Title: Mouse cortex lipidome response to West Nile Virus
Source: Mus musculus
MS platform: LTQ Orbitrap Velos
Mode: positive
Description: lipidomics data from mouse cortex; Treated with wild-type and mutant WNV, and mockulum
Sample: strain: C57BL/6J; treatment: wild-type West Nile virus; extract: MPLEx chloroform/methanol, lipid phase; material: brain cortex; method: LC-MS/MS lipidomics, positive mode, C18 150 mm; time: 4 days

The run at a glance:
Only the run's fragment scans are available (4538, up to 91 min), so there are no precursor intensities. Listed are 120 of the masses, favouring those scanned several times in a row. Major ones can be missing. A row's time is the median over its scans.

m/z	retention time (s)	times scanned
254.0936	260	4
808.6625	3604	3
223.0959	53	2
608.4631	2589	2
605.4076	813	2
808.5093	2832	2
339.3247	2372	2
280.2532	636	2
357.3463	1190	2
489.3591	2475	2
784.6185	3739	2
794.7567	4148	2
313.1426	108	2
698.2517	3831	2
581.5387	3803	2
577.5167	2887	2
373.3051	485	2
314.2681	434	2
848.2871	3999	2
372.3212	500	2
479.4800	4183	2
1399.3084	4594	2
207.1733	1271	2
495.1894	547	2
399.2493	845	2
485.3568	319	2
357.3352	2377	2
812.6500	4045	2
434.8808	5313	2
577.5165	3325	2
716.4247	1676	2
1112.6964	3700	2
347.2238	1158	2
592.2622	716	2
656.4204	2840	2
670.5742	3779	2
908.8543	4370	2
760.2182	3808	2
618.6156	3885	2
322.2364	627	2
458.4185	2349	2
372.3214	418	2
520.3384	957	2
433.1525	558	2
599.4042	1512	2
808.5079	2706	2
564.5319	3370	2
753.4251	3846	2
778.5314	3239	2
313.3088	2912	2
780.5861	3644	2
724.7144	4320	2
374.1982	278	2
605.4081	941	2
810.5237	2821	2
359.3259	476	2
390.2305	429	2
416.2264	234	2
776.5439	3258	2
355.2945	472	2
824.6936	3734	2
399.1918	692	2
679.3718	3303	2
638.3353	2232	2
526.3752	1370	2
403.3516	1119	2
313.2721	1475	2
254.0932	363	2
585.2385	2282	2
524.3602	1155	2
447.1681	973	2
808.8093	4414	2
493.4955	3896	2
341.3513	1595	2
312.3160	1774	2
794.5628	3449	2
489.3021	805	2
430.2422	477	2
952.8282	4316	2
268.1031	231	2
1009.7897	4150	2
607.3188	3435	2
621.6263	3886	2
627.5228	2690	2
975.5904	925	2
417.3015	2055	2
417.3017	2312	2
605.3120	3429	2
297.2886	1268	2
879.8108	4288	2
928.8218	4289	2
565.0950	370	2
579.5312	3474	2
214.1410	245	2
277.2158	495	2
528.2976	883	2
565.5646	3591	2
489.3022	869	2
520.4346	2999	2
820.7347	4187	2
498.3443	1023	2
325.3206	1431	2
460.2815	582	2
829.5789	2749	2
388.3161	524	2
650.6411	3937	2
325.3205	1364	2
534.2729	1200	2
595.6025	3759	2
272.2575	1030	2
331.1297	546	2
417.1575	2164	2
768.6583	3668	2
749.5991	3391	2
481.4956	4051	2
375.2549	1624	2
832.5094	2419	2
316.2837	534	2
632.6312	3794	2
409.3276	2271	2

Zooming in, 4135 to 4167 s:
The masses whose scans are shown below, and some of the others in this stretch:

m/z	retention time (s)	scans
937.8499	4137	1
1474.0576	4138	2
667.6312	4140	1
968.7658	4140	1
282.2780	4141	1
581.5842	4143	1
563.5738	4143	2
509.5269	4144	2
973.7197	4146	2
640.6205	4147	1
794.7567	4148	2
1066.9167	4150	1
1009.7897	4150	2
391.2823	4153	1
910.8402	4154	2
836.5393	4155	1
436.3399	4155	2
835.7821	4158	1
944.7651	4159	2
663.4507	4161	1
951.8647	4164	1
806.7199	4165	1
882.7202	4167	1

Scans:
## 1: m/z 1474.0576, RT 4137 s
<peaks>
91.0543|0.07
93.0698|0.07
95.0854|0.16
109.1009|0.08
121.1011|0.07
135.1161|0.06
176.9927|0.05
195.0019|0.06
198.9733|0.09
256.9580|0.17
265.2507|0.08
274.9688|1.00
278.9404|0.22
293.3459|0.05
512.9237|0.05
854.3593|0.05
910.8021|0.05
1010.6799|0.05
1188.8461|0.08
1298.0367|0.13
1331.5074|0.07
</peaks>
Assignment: By mass alone: 135.1161 C10H15+, 121.1011 C9H13+, 109.1009 C8H13+, 95.0854 C7H11+, 93.0698 C7H9+, 91.0543 C7H7+.

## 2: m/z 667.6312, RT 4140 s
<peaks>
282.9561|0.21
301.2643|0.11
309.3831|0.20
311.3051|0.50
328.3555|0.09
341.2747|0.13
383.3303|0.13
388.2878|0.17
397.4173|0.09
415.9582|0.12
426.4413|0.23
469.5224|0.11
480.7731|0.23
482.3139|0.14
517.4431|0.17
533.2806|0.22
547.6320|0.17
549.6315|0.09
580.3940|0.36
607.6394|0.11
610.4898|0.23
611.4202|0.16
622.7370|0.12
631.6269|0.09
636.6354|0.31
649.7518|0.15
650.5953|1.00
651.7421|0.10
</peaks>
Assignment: Composition C41H83N2O4+; not identified further. A better scan would help confirm this.

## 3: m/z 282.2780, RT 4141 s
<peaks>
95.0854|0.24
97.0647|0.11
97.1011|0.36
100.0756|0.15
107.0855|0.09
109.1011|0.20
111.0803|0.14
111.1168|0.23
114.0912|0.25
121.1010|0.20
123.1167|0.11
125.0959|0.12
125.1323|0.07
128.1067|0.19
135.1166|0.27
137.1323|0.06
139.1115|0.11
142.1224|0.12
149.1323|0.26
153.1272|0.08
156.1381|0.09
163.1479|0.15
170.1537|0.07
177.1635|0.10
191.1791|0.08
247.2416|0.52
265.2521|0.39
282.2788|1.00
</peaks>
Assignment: Tentatively the lipid FA 18:1 amide (C18H35NO, [M+H]+). (p = 0.53).
Peak assignments: 95.0854 C7H11+ | 97.0647 C6H9O+ | 97.1011 C7H13+ | 100.0756 C5H10NO+ | 107.0855 C8H11+ | 109.1011 C8H13+ | 111.0803 C7H11O+ | 111.1168 C8H15+ | 114.0912 C6H12NO+ | 121.1010 C9H13+ | 123.1167 C9H15+ | 125.0959 C8H13O+ | 125.1323 C9H17+ | 128.1067 C7H14NO+ | 135.1166 C10H15+ | 137.1323 C10H17+ | 139.1115 C9H15O+ | 142.1224 C8H16NO+ | 149.1323 C11H17+ | 153.1272 C10H17O+ | 156.1381 C9H18NO+ | 170.1537 C10H20NO+ | 247.2416 C18H31+ (H2O + NH3 lost) | 265.2521 C18H33O+ (NH3 lost) | 282.2788 C18H36NO+ precursor

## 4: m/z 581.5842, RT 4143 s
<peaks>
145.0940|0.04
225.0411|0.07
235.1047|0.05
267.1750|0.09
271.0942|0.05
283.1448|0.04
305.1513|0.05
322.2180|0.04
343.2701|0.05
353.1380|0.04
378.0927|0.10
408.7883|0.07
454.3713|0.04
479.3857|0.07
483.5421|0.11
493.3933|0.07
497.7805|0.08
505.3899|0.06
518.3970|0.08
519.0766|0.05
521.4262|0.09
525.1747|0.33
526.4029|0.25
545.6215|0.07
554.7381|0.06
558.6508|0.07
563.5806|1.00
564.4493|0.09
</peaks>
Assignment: Ion formula probably C38H77O3+. A better scan would help confirm this.

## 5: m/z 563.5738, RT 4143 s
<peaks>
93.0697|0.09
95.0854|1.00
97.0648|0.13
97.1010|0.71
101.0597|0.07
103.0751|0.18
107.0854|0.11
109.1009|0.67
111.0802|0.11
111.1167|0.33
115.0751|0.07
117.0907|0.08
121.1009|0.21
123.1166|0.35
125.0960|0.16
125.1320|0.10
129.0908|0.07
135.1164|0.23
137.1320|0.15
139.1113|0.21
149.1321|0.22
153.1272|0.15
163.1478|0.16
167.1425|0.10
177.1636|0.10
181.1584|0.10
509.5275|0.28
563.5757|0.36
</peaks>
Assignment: Likely inorganic or metal-containing ion. A better scan would help confirm this. (p = 0.78)

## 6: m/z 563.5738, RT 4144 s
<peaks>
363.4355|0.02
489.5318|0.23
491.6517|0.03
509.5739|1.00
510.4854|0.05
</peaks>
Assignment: Likely inorganic or metal-containing ion. (p = 0.80)

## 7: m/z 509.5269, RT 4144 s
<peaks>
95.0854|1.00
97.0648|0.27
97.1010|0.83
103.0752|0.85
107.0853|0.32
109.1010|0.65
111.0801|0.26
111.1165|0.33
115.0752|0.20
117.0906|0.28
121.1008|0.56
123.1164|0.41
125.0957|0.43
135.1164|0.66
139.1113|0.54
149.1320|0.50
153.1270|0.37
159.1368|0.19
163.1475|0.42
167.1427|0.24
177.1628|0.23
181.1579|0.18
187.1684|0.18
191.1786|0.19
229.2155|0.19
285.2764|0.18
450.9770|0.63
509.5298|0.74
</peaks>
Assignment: Tentatively Methyl Tritriacontanoate, CCCCCCCCCCCCCCCCCCCCCCCCCCCCCCCCC(=O)OC or a related isomer (C34H68O2, [M+H]+). (p = 0.51). Class: Fatty Acyls.
Peak assignments: 95.0854 C7H11+ | 97.0648 C6H9O+ | 97.1010 C7H13+ | 103.0752 C5H11O2+ | 107.0853 C8H11+ | 109.1010 C8H13+ | 111.0801 C7H11O+ | 111.1165 C8H15+ | 115.0752 C6H11O2+ | 117.0906 C6H13O2+ | 121.1008 C9H13+ | 123.1164 C9H15+ | 125.0957 C8H13O+ | 135.1164 C10H15+ | 139.1113 C9H15O+ | 149.1320 C11H17+ | 153.1270 C10H17O+ | 159.1368 C9H19O2+ | 163.1475 C12H19+ | 167.1427 C11H19O+ | 177.1628 C13H21+ | 181.1579 C12H21O+ | 187.1684 C11H23O2+ | 191.1786 C14H23+ | 229.2155 C14H29O2+ | 509.5298 C34H69O2+ precursor
Possible structures for C34H68O2 [M+H]+ (probability): Methyl Tritriacontanoate, CCCCCCCCCCCCCCCCCCCCCCCCCCCCCCCCC(=O)OC (0.14) | decyl tetracosanoate, CCCCCCCCCCCCCCCCCCCCCCCC(=O)OCCCCCCCCCC (0.08) | octyl hexacosanoate, CCCCCCCCCCCCCCCCCCCCCCCCCC(=O)OCCCCCCCC (0.06) | something else (0.72)

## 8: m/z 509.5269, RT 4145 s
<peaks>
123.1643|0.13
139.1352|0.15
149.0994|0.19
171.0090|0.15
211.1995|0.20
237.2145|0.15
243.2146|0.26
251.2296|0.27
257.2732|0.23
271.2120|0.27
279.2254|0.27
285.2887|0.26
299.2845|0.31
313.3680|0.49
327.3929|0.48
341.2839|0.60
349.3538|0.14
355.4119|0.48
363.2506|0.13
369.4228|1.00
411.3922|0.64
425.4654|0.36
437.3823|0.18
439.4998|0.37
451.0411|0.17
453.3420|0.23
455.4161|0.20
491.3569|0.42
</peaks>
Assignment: Ion formula probably C34H69O2+. A better scan would help confirm this.

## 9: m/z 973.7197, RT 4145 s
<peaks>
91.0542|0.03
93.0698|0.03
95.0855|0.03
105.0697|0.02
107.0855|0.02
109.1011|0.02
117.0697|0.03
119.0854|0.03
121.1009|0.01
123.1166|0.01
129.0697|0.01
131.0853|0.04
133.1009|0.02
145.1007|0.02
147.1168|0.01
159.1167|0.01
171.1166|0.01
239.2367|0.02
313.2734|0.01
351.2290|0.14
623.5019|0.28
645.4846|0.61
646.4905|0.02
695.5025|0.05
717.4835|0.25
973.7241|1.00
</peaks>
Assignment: Ion formula probably C63H98NaO6+.
Peak assignments: 91.0542 C7H7+ | 93.0698 C7H9+ | 95.0855 C7H11+ | 105.0697 C8H9+ | 117.0697 C9H9+ | 119.0854 C9H11+ | 131.0853 C10H11+ | 351.2290 C22H32NaO2+ | 717.4835 C47H66NaO4+ | 973.7241 C63H98NaO6+ precursor

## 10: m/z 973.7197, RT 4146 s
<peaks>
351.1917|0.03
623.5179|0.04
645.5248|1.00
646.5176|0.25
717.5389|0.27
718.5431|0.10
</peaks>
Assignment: Ion formula probably C63H98NaO6+.
Peak assignments: 645.5248 C44H69O3+ | 646.5176 C40H70O6+• | 717.5389 C45H74NaO5+

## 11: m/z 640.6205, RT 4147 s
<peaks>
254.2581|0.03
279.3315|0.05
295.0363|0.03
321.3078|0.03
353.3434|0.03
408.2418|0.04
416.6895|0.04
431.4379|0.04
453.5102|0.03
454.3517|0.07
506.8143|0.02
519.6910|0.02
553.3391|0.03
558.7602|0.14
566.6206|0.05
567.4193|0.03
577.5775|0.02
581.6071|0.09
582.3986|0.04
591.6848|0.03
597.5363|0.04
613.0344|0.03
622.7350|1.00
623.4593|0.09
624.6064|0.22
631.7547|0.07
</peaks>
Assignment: Ion formula probably C40H82NO4+. A better scan would help confirm this. Some main peaks are unassigned, so the spectrum may be mixed.

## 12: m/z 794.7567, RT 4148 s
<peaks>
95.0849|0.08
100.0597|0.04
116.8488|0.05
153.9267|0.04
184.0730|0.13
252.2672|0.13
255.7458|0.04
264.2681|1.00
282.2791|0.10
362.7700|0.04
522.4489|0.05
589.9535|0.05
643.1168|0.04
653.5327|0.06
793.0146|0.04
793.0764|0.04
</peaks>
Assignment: C50H100NO5+; most likely C50H99NO5 as [M+H]+. No structure assigned. (p = 0.78).
Peak assignments: 95.0849 C7H11+ | 252.2672 C17H34N+ | 264.2681 C18H34N+ | 282.2791 C18H36NO+
Possible structures for C50H99NO5 [M+H]+ (probability): CCCCCCCCCCCCCC=CC(O)C(CO)NC(=O)CCCCCCCCCCCCCCCOCCCCCCCCCCCCCCCCO (0.17) | CCCCCCCCCCCCCC=CC(O)C(CO)NC(=O)CCCCCCCCCCCCCCCCCCCCCCCCCCCCCOCCO (in silico) (0.04) | something else (0.79)

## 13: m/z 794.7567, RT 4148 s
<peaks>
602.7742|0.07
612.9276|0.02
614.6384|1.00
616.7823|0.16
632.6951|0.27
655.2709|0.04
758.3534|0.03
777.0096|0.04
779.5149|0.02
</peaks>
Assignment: Ion formula probably C50H100NO5+. A better scan would help confirm this.

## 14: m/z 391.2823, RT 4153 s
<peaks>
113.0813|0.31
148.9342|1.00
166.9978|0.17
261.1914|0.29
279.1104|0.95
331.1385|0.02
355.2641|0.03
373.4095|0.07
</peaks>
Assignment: Ion formula probably C24H39O4+. A better scan would help confirm this. Some main peaks are unassigned, so the spectrum may be mixed.

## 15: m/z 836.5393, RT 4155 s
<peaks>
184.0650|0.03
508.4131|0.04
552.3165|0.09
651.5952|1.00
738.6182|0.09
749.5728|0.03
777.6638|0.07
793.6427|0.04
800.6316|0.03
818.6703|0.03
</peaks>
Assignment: C46H79NO10P+; most likely C46H78NO10P as [M+H]+. No structure assigned. A better scan would help confirm this. (p = 0.93).
Peak assignments: 651.5952 C44H77NO2+•

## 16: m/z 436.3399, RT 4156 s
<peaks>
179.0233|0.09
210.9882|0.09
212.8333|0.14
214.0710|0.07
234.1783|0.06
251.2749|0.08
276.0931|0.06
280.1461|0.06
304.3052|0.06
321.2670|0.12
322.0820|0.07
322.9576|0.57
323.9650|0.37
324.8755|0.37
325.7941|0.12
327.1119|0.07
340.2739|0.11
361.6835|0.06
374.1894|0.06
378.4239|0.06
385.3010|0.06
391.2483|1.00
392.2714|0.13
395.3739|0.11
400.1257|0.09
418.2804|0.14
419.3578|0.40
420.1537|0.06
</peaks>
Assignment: Ion formula probably C26H46NO4+. A better scan would help confirm this.

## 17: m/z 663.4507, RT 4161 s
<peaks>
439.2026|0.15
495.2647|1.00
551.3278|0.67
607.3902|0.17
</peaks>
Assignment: Likely Tris(2,4-di-tert-butylphenyl)phosphate, CC(C)(C)c1ccc(OP(=O)(Oc2ccc(C(C)(C)C)cc2C(C)(C)C)Oc2ccc(C(C)(C)C)cc2C(C)(C)C)c(C(C)(C)C)c1 (C42H63O4P, [M+H]+). (p = 0.80).
Peak assignments: 439.2026 C26H32O4P+ | 495.2647 C30H40O4P+ | 551.3278 C34H48O4P+ | 607.3902 C38H56O4P+ (C4H8 lost)
Possible structures for C42H63O4P [M+H]+ (probability): Tris(2,4-di-tert-butylphenyl)phosphate, CC(C)(C)c1ccc(OP(=O)(Oc2ccc(C(C)(C)C)cc2C(C)(C)C)Oc2ccc(C(C)(C)C)cc2C(C)(C)C)c(C(C)(C)C)c1 (0.80) | tris(3,5-ditert-butylphenyl) phosphate, CC(C)(C)c1cc(OP(=O)(Oc2cc(C(C)(C)C)cc(C(C)(C)C)c2)Oc2cc(C(C)(C)C)cc(C(C)(C)C)c2)cc(C(C)(C)C)c1 (0.04) | something else (0.16)

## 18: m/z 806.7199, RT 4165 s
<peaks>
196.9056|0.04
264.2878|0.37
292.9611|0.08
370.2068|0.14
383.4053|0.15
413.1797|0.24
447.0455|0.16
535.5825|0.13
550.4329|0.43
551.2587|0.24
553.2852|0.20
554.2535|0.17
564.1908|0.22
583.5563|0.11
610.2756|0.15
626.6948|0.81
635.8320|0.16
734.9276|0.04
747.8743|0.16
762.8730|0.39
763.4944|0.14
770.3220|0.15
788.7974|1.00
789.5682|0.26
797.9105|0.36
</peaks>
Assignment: Ion formula probably C50H96NO6+. A better scan would help confirm this.

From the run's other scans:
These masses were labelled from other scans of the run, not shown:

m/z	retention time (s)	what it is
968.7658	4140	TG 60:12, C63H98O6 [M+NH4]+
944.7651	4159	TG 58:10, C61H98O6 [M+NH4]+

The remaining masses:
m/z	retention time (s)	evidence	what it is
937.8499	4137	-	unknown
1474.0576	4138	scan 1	unknown
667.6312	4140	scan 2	probably C41H83N2O4+
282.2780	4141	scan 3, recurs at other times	tentatively FA 18:1 amide, C18H35NO [M+H]+, usually a lab contaminant (perhaps background, or a peak's tail)
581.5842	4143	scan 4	tentatively C38H77O3+
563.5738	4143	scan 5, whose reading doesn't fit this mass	unknown
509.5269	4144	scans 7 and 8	tentatively Methyl Tritriacontanoate or an isomer, C34H68O2 [M+H]+
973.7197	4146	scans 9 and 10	tentatively C63H98NaO6+
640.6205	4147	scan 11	tentatively C40H82NO4+ (the spectrum may be mixed)
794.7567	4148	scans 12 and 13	probably C50H99NO5 [M+H]+
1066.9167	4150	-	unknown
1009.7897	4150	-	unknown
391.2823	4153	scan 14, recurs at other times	tentatively C24H39O4+ (the spectrum may be mixed) (perhaps background, or a peak's tail)
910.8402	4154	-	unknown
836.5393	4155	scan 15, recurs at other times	probably C46H78NO10P [M+H]+ (perhaps background, or a peak's tail)
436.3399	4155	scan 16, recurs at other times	tentatively C26H46NO4+ (perhaps background, or a peak's tail)
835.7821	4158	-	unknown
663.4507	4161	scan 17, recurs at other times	likely Tris(2,4-di-tert-butylphenyl)phosphate, C42H63O4P [M+H]+, usually a lab contaminant (perhaps background, or a peak's tail)
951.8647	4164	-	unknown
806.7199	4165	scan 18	tentatively C50H96NO6+
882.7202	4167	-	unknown